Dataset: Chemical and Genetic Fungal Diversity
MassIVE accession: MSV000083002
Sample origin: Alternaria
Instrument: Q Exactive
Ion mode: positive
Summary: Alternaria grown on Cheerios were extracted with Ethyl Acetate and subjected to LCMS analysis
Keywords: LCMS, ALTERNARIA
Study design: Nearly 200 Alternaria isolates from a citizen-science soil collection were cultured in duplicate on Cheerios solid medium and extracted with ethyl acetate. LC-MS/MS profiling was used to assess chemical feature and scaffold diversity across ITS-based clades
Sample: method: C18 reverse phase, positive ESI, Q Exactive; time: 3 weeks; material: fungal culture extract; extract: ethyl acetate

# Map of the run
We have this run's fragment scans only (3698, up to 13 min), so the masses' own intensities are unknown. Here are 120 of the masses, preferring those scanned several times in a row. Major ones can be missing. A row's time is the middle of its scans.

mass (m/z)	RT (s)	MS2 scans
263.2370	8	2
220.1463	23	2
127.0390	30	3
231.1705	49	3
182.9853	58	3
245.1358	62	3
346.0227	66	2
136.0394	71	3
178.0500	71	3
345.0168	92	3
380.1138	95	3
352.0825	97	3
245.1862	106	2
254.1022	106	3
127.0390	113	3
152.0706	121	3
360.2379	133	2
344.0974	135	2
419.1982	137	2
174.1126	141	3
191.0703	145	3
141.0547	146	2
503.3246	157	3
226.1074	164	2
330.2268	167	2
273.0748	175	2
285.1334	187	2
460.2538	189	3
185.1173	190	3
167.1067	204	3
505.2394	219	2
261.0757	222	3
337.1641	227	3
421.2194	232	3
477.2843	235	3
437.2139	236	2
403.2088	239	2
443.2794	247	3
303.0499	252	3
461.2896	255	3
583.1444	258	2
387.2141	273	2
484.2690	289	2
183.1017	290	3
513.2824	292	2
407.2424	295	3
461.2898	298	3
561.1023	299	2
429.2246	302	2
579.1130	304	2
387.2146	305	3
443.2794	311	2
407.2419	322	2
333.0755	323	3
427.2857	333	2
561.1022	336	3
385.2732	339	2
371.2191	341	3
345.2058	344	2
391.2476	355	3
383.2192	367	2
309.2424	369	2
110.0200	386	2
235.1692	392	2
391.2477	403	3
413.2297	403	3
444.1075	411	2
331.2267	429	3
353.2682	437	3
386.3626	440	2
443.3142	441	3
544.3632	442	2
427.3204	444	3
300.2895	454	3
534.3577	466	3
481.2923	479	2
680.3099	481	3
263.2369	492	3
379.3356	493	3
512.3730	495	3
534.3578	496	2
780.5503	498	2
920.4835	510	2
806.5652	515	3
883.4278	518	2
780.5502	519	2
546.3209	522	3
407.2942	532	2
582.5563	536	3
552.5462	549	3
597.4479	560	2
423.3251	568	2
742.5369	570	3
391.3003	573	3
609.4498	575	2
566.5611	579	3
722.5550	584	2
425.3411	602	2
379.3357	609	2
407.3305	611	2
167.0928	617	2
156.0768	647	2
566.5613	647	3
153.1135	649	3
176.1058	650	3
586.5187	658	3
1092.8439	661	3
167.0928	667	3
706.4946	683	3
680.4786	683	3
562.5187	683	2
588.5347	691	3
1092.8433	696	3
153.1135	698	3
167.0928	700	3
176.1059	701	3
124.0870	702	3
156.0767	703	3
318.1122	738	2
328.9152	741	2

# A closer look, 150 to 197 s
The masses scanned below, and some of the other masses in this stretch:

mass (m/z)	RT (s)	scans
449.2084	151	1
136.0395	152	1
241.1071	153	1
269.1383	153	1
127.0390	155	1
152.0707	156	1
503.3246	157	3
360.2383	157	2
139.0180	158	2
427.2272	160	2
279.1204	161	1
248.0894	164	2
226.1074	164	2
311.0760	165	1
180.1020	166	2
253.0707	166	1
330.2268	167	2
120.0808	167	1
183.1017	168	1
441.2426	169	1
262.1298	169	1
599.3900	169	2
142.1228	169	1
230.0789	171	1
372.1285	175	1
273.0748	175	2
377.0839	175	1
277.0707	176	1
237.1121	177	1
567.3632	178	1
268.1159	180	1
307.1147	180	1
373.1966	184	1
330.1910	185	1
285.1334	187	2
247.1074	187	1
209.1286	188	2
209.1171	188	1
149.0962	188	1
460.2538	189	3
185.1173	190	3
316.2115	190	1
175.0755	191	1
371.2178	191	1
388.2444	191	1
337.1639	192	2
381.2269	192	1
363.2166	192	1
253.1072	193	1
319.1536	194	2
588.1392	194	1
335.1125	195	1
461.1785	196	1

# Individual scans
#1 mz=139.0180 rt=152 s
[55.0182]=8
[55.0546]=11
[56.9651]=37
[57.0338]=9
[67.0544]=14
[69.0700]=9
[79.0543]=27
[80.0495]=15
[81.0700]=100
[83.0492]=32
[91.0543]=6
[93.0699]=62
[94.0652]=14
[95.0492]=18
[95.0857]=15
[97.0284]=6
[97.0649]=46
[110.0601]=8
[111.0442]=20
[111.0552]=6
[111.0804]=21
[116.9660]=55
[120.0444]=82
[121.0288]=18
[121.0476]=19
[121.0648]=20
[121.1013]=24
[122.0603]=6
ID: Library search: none. Formula: undetermined. Fragments with one fitting formula: 55.0546 C4H7+.

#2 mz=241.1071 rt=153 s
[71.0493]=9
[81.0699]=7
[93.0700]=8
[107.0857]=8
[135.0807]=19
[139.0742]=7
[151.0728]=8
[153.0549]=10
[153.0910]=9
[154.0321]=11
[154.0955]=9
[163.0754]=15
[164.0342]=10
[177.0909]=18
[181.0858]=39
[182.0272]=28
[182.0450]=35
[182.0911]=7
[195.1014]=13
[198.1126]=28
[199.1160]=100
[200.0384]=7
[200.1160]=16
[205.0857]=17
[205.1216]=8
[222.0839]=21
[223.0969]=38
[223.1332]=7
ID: Ion formula probably C12H17O5+.

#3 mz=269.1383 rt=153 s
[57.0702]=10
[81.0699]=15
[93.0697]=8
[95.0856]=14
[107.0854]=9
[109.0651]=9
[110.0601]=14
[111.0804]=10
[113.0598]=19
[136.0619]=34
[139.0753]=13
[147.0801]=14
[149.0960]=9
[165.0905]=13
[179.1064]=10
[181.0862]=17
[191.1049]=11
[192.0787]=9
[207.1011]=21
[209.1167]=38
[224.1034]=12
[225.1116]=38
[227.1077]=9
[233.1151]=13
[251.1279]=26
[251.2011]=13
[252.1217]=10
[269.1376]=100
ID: Tentatively COc1cc(C(C)=CC(C)(O)C(C)O)oc(=O)c1C or a related isomer (C14H20O5, [M+H]+). (p = 0.50).
Chance of each structure for C14H20O5 [M+H]+: COc1cc(C(C)=CC(C)(O)C(C)O)oc(=O)c1C 0.11; COc1cc(C(C)(O)C=C(C)C(C)O)oc(=O)c1C 0.04; not listed 0.85
Peak formulas, by exact mass: 269.1376 C14H21O5+ (precursor); 251.1279 C14H19O4+; 225.1116 C12H17O4+; 224.1034 C12H16O4+•; 209.1167 C12H17O3+; 207.1011 C12H15O3+; 192.0787 C11H12O3+•; 181.0862 C10H13O3+; 179.1064 C11H15O2+; 165.0905 C10H13O2+; 149.0960 C10H13O+; 147.0801 C10H11O+; 139.0753 C8H11O2+; 113.0598 C6H9O2+; 111.0804 C7H11O+; 109.0651 C7H9O+; 107.0854 C8H11+; 95.0856 C7H11+; 93.0697 C7H9+; 81.0699 C6H9+; 57.0702 C4H9+

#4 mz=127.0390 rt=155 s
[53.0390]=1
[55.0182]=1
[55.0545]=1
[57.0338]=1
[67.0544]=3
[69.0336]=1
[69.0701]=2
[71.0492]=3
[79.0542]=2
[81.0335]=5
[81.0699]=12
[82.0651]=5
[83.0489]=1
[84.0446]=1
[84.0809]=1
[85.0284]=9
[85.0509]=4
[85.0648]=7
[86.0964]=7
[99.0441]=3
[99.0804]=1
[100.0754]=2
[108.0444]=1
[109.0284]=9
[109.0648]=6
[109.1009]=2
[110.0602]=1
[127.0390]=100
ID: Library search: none. Formula: undetermined. Precursor loses H2O to 109.0284, CO to 99.0441, C2H2O to 85.0284, CH2O2 to 81.0335. Fragments with one fitting formula: 109.0284 C6H5O2+, 99.0441 C5H7O2+, 85.0284 C4H5O2+, 83.0489 C5H7O+, 81.0335 C5H5O+, 79.0542 C6H7+, 71.0492 C4H7O+, 69.0336 C4H5O+, 67.0544 C5H7+, 57.0338 C3H5O+, 55.0545 C4H7+, 55.0182 C3H3O+, 53.0390 C4H5+.

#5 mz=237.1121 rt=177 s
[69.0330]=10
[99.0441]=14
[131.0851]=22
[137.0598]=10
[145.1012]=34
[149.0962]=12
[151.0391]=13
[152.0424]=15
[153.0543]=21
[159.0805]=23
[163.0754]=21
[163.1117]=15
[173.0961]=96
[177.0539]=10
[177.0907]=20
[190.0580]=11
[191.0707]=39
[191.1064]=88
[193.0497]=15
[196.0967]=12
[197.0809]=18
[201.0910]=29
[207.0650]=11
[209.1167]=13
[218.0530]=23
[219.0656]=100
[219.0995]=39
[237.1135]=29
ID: The ion is C13H17O4+. (p = 1.00).
Peak formulas, by exact mass: 237.1135 C13H17O4+ (precursor); 209.1167 C12H17O3+; 207.0650 C11H11O4+; 201.0910 C13H13O2+; 197.0809 C10H13O4+; 193.0497 C10H9O4+; 191.1064 C12H15O2+; 191.0707 C11H11O3+; 177.0907 C11H13O2+; 177.0539 C10H9O3+; 173.0961 C12H13O+; 163.1117 C11H15O+; 163.0754 C10H11O2+; 159.0805 C11H11O+; 153.0543 C8H9O3+; 151.0391 C8H7O3+; 149.0962 C10H13O+; 145.1012 C11H13+; 137.0598 C8H9O2+; 131.0851 C10H11+; 99.0441 C5H7O2+; 69.0330 C4H5O+

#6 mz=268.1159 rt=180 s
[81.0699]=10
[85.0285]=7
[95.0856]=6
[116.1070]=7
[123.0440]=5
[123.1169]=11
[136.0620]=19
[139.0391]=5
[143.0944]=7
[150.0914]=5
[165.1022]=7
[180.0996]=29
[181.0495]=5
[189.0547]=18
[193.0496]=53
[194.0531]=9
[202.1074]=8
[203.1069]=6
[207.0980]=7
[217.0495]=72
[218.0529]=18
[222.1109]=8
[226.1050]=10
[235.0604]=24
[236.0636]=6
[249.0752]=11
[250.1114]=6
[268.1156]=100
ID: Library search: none. Formula: undetermined. Precursor loses C2H2O to 226.1050, CH2O2 to 222.1109. Fragments with one fitting formula: 165.1022 C9H13N2O+, 136.0620 C5H6N5+, 123.0440 C7H7O2+, 116.1070 C6H14NO+, 95.0856 C7H11+, 85.0285 C4H5O2+, 81.0699 C6H9+. Possible markers: 136.0620 (protonated adenine).

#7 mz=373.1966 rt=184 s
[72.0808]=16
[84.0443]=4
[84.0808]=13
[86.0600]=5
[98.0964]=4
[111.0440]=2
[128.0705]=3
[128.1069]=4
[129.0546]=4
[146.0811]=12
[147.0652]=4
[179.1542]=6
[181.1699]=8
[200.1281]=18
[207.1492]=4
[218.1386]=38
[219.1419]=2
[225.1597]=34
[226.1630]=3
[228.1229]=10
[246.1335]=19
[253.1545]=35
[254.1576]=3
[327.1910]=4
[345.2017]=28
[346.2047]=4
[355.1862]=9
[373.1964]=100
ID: Ion C17H29N2O7+, likely [M+H]+ of C17H28N2O7; structure open. (p = 0.85).
Peak formulas, by exact mass: 373.1964 C17H29N2O7+ (precursor); 355.1862 C17H27N2O6+; 345.2017 C16H29N2O6+; 327.1910 C16H27N2O5+; 253.1545 C13H21N2O3+; 246.1335 C11H20NO5+; 228.1229 C11H18NO4+; 225.1597 C12H21N2O2+; 218.1386 C10H20NO4+; 207.1492 C12H19N2O+; 200.1281 C10H18NO3+; 181.1699 C11H21N2+; 179.1542 C11H19N2+; 147.0652 C6H11O4+; 146.0811 C6H12NO3+; 129.0546 C6H9O3+; 128.1069 C7H14NO+; 128.0705 C6H10NO2+; 111.0440 C6H7O2+; 98.0964 C6H12N+; 86.0600 C4H8NO+; 84.0808 C5H10N+; 84.0443 C4H6NO+; 72.0808 C4H10N+

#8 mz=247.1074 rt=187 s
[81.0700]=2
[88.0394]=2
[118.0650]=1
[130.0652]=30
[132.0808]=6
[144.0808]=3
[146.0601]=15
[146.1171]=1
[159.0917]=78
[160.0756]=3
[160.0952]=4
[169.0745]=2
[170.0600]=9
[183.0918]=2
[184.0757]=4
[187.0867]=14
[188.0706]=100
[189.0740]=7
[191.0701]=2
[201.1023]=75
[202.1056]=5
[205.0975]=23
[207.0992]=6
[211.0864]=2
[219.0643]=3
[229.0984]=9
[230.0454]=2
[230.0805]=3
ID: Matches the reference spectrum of N-Acetyltryptophan. Formula C13H14N2O3, ion [M+H]+, structure C(=O)(O)C(Cc1c[nH]c2ccccc12)N=C(C)O. Class: Organic acids and derivatives / Carboxylic acids and derivatives.
Peak formulas, by exact mass: 230.0805 C13H12NO3+; 211.0864 C13H11N2O+; 205.0975 C11H13N2O2+; 201.1023 C12H13N2O+; 188.0706 C11H10NO2+ (piece *C(Cc1c[nH]c2ccccc12)C(=O)O); 187.0867 C11H11N2O+; 184.0757 C12H10NO+; 183.0918 C12H11N2+; 170.0600 C11H8NO+; 160.0756 C10H10NO+; 159.0917 C10H11N2+ tryptophan immonium; 146.0601 C9H8NO+; 144.0808 C10H10N+; 132.0808 C9H10N+ (piece *Cc1c[nH]c2ccccc12); 130.0652 C9H8N+ indolylmethyl (quinolinium); 118.0650 C8H8N+ (piece *c1c[nH]c2ccccc12); 88.0394 C3H6NO2+

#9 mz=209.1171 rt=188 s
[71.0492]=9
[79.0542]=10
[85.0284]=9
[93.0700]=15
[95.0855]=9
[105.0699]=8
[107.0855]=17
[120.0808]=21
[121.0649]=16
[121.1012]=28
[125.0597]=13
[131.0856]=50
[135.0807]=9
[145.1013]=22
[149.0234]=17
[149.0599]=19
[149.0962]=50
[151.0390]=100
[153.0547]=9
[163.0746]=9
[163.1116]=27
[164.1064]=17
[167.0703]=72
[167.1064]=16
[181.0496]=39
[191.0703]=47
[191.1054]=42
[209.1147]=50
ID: Precursor ion composition C12H17O3+; no structure assigned.
Peak formulas, by exact mass: 167.1064 C10H15O2+; 167.0703 C9H11O3+; 163.1116 C11H15O+; 163.0746 C10H11O2+; 153.0547 C8H9O3+; 151.0390 C8H7O3+; 149.0962 C10H13O+; 149.0599 C9H9O2+; 145.1013 C11H13+; 135.0807 C9H11O+; 131.0856 C10H11+; 125.0597 C7H9O2+; 121.0649 C8H9O+; 107.0855 C8H11+; 105.0699 C8H9+; 95.0855 C7H11+; 93.0700 C7H9+; 85.0284 C4H5O2+; 79.0542 C6H7+; 71.0492 C4H7O+

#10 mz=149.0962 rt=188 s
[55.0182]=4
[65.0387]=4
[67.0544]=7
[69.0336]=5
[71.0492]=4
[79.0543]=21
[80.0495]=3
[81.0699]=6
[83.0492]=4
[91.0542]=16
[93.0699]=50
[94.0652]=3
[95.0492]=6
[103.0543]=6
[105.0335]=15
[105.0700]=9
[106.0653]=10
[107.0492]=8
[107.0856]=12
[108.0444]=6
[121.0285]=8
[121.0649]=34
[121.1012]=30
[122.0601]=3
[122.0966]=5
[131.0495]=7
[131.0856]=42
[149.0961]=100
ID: The ion is C10H13O+. (p = 1.00).
Peak formulas, by exact mass: 149.0961 C10H13O+ (precursor); 131.0856 C10H11+; 121.0649 C8H9O+; 107.0856 C8H11+; 107.0492 C7H7O+; 105.0700 C8H9+; 105.0335 C7H5O+; 103.0543 C8H7+; 95.0492 C6H7O+; 93.0699 C7H9+; 91.0542 C7H7+; 83.0492 C5H7O+; 81.0699 C6H9+; 79.0543 C6H7+; 71.0492 C4H7O+; 69.0336 C4H5O+; 67.0544 C5H7+; 65.0387 C5H5+; 55.0182 C3H3O+

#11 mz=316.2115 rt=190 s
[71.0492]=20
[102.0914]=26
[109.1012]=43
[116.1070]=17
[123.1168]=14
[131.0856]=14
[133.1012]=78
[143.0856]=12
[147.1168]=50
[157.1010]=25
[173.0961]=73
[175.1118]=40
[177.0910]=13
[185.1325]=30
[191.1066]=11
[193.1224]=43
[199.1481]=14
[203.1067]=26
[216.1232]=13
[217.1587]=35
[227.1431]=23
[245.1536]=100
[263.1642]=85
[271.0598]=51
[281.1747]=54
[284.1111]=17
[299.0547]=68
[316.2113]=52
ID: The ion is C16H30NO5+. (p = 0.98).
Peak formulas, by exact mass: 316.2113 C16H30NO5+ (precursor); 281.1747 C16H25O4+; 263.1642 C16H23O3+; 245.1536 C16H21O2+; 227.1431 C16H19O+; 217.1587 C15H21O+; 216.1232 C10H18NO4+; 203.1067 C13H15O2+; 199.1481 C15H19+; 185.1325 C14H17+; 173.0961 C12H13O+; 157.1010 C12H13+; 147.1168 C11H15+; 143.0856 C11H11+; 133.1012 C10H13+; 131.0856 C10H11+; 123.1168 C9H15+; 109.1012 C8H13+; 71.0492 C4H7O+

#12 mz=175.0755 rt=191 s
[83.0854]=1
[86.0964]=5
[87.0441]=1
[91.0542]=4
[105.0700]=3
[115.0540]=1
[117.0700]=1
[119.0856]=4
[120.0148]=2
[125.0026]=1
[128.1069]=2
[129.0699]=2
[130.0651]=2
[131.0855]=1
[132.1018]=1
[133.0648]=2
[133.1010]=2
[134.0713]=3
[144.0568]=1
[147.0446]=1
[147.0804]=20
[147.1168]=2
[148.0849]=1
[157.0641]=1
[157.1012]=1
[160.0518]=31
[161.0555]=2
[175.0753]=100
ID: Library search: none. Formula: undetermined. Precursor loses CO to 147.0804. Fragments with one fitting formula: 134.0713 C7H8N3+, 130.0651 C9H8N+, 129.0699 C10H9+, 128.1069 C7H14NO+, 119.0856 C9H11+, 105.0700 C8H9+, 91.0542 C7H7+, 86.0964 C5H12N+. Possible markers: 86.0964 (leucine or isoleucine immonium).

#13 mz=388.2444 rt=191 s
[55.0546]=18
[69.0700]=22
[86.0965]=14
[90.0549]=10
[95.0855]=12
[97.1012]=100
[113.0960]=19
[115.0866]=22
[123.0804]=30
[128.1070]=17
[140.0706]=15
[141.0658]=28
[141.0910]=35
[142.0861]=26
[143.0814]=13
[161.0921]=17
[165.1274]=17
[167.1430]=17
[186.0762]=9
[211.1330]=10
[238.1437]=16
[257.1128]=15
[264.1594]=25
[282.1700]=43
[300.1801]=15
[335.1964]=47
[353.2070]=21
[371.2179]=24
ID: Ion C18H34N3O6+, likely [M+NH4]+ of C18H30N2O6; structure open. (p = 0.80).
Peak formulas, by exact mass: 371.2179 C18H31N2O6+; 353.2070 C18H29N2O5+; 335.1964 C18H27N2O4+; 300.1801 C15H26NO5+; 282.1700 C15H24NO4+; 264.1594 C15H22NO3+; 257.1128 C11H17N2O5+; 238.1437 C13H20NO3+; 211.1330 C12H19O3+; 186.0762 C8H12NO4+; 167.1430 C11H19O+; 165.1274 C11H17O+; 161.0921 C6H13N2O3+; 143.0814 C6H11N2O2+; 142.0861 C7H12NO2+; 141.0910 C8H13O2+; 141.0658 C6H9N2O2+; 140.0706 C7H10NO2+; 128.1070 C7H14NO+; 123.0804 C8H11O+; 115.0866 C5H11N2O+; 113.0960 C7H13O+; 97.1012 C7H13+; 95.0855 C7H11+; 90.0549 C3H8NO2+; 86.0965 C5H12N+; 69.0700 C5H9+; 55.0546 C4H7+

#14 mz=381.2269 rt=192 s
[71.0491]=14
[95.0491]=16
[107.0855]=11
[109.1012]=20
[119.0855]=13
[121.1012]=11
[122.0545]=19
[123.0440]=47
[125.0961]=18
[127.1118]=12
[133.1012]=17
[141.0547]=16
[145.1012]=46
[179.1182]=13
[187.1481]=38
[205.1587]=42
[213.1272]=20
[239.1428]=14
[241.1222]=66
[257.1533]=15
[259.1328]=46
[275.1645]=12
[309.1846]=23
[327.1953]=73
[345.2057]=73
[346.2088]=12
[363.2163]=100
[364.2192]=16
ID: Ion C21H33O6+, likely [M+H]+ of C21H32O6; structure open. (p = 0.98).
Peak formulas, by exact mass: 363.2163 C21H31O5+; 345.2057 C21H29O4+; 327.1953 C21H27O3+; 309.1846 C21H25O2+; 275.1645 C17H23O3+; 205.1587 C14H21O+; 187.1481 C14H19+; 145.1012 C11H13+; 141.0547 C7H9O3+; 133.1012 C10H13+; 127.1118 C8H15O+; 125.0961 C8H13O+; 123.0440 C7H7O2+; 119.0855 C9H11+; 109.1012 C8H13+; 107.0855 C8H11+; 95.0491 C6H7O+; 71.0491 C4H7O+

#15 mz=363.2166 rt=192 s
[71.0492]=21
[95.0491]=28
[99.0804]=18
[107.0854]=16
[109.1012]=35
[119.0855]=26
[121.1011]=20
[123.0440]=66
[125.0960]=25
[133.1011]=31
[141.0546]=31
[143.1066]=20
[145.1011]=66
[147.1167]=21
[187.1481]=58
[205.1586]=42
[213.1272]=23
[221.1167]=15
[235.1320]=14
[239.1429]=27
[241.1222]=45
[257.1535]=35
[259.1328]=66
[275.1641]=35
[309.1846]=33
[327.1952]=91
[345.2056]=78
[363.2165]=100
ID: The ion is C21H31O5+. (p = 1.00).
Peak formulas, by exact mass: 363.2165 C21H31O5+ (precursor); 345.2056 C21H29O4+; 327.1952 C21H27O3+; 309.1846 C21H25O2+; 275.1641 C17H23O3+; 259.1328 C16H19O3+; 257.1535 C17H21O2+; 235.1320 C14H19O3+; 221.1167 C13H17O3+; 213.1272 C15H17O+; 205.1586 C14H21O+; 187.1481 C14H19+; 147.1167 C11H15+; 145.1011 C11H13+; 143.1066 C8H15O2+; 141.0546 C7H9O3+; 133.1011 C10H13+; 125.0960 C8H13O+; 123.0440 C7H7O2+; 119.0855 C9H11+; 109.1012 C8H13+; 107.0854 C8H11+; 99.0804 C6H11O+; 95.0491 C6H7O+; 71.0492 C4H7O+

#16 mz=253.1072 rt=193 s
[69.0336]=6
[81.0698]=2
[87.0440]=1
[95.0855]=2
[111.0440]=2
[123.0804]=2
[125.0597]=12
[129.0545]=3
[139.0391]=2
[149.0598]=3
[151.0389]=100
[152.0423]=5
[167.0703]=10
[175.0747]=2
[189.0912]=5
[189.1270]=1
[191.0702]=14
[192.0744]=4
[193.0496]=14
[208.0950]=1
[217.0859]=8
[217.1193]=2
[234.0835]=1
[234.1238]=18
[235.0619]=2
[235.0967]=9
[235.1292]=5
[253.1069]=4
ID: Ion C13H17O5+, likely [M+H]+ of C13H16O5; structure open. (p = 0.99). Likely class: Organooxygen compounds.
Peak formulas, by exact mass: 253.1069 C13H17O5+ (precursor); 235.0967 C13H15O4+; 217.0859 C13H13O3+; 193.0496 C10H9O4+; 191.0702 C11H11O3+; 189.0912 C12H13O2+; 167.0703 C9H11O3+; 151.0389 C8H7O3+; 125.0597 C7H9O2+; 69.0336 C4H5O+

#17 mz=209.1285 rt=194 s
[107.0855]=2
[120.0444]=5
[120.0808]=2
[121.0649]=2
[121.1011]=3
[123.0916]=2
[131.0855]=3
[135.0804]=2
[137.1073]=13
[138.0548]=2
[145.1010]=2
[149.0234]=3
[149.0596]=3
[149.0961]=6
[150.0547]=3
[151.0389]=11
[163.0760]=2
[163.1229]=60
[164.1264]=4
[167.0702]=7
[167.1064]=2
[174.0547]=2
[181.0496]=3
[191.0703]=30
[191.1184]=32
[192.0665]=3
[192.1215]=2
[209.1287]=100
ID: The ion is C11H17N2O2+. (p = 0.98).
Peak formulas, by exact mass: 209.1287 C11H17N2O2+ (precursor); 191.1184 C11H15N2O+; 163.1229 C10H15N2+; 150.0547 C8H8NO2+; 149.0961 C10H13O+; 149.0596 C9H9O2+; 137.1073 C8H13N2+; 131.0855 C10H11+; 120.0444 C7H6NO+

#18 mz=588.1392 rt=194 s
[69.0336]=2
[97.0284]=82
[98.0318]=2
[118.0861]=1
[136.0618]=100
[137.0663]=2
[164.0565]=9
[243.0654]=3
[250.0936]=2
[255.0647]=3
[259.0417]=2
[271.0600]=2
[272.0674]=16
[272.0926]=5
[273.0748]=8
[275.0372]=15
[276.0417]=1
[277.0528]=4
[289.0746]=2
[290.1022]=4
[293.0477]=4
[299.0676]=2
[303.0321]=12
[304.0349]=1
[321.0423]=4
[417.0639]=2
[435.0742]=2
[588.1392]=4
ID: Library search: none. Formula: undetermined. Fragments with one fitting formula: 164.0565 C6H6N5O+, 136.0618 C5H6N5+, 97.0284 C5H5O2+. Possible markers: 136.0618 (protonated adenine).

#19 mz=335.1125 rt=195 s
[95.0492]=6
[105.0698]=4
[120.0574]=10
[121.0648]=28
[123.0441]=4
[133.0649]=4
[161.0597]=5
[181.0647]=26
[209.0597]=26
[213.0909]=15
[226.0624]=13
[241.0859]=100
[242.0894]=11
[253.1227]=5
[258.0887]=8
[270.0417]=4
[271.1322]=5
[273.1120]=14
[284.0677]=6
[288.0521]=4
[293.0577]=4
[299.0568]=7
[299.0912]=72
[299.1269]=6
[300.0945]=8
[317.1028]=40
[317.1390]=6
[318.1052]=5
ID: Ion C17H19O7+, likely [M+H]+ of C17H18O7; structure open. (p = 0.96).
Peak formulas, by exact mass: 317.1028 C17H17O6+; 299.0912 C17H15O5+; 273.1120 C16H17O4+; 241.0859 C15H13O3+; 226.0624 C14H10O3+•; 213.0909 C14H13O2+; 209.0597 C14H9O2+; 181.0647 C13H9O+; 161.0597 C10H9O2+; 123.0441 C7H7O2+; 121.0648 C8H9O+; 120.0574 C8H8O+•; 105.0698 C8H9+; 95.0492 C6H7O+

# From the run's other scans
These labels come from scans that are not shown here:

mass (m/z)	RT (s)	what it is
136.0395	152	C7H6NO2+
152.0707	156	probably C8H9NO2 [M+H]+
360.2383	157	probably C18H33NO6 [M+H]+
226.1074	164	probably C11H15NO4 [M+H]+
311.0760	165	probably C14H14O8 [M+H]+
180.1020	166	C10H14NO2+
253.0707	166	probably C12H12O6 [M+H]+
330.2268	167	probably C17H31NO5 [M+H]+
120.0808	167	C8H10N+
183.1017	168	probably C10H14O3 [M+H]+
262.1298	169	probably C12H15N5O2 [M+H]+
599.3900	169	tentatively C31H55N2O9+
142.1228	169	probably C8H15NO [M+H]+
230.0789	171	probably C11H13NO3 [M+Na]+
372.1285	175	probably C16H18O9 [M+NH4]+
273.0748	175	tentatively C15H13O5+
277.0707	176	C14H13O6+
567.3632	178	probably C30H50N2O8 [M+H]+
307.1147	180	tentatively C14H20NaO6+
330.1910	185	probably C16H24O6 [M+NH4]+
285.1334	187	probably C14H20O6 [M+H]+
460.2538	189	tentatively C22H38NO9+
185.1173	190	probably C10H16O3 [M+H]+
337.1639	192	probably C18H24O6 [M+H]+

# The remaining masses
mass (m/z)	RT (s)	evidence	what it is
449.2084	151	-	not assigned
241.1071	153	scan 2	tentatively C12H17O5+
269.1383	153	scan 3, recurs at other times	tentatively COc1cc(C(C)=CC(C)(O)C(C)O)oc(=O)c1C or an isomer, C14H20O5 [M+H]+ (perhaps background, or a peak's tail)
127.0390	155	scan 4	not assigned
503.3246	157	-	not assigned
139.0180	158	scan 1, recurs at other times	not assigned (perhaps background, or a peak's tail)
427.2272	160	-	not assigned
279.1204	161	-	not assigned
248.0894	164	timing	probably [M+Na]+ of the molecule that gives 226.1074 (C11H15NO4)
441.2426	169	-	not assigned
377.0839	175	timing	probably [M+Na]+ of the molecule that gives 372.1285 (C16H18O9)
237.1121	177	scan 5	C13H17O4+
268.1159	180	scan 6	not assigned
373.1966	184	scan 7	probably C17H28N2O7 [M+H]+
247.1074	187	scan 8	putatively N-Acetyltryptophan, C13H14N2O3 [M+H]+
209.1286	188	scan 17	C11H17N2O2+
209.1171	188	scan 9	C12H17O3+
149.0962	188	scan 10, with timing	probably [M+H-2H2O]+ of the molecule that gives 185.1173 (C10H16O3)
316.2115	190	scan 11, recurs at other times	C16H30NO5+ (perhaps background, or a peak's tail)
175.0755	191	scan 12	not assigned
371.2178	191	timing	probably [M+H]+ of the molecule that gives 388.2444 (C18H30N2O6)
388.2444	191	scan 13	probably C18H30N2O6 [M+NH4]+
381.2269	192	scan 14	probably C21H32O6 [M+H]+
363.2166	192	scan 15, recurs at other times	C21H31O5+ (perhaps background, or a peak's tail)
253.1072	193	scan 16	probably C13H16O5 [M+H]+
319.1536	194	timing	probably [M+H-H2O]+ of the molecule that gives 337.1639 (C18H24O6)
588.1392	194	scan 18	not assigned
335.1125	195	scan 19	probably C17H18O7 [M+H]+
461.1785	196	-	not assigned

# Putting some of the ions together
- At 164 s, 2 masses probably come from one molecule, C11H15NO4: 226.1074 [M+H]+ and 248.0894 [M+Na]+.
- At 175 s, 2 masses probably come from one molecule, C16H18O9: 372.1285 [M+NH4]+ and 377.0839 [M+Na]+.
- At 190 s, 2 masses probably come from one molecule, C10H16O3: 185.1173 [M+H]+ and 149.0962 [M+H-2H2O]+.
- At 191 s, 2 masses probably come from one molecule, C18H30N2O6: 388.2444 [M+NH4]+ and 371.2178 [M+H]+.
- At 192 s, 2 masses probably come from one molecule, C18H24O6: 337.1639 [M+H]+ and 319.1536 [M+H-H2O]+.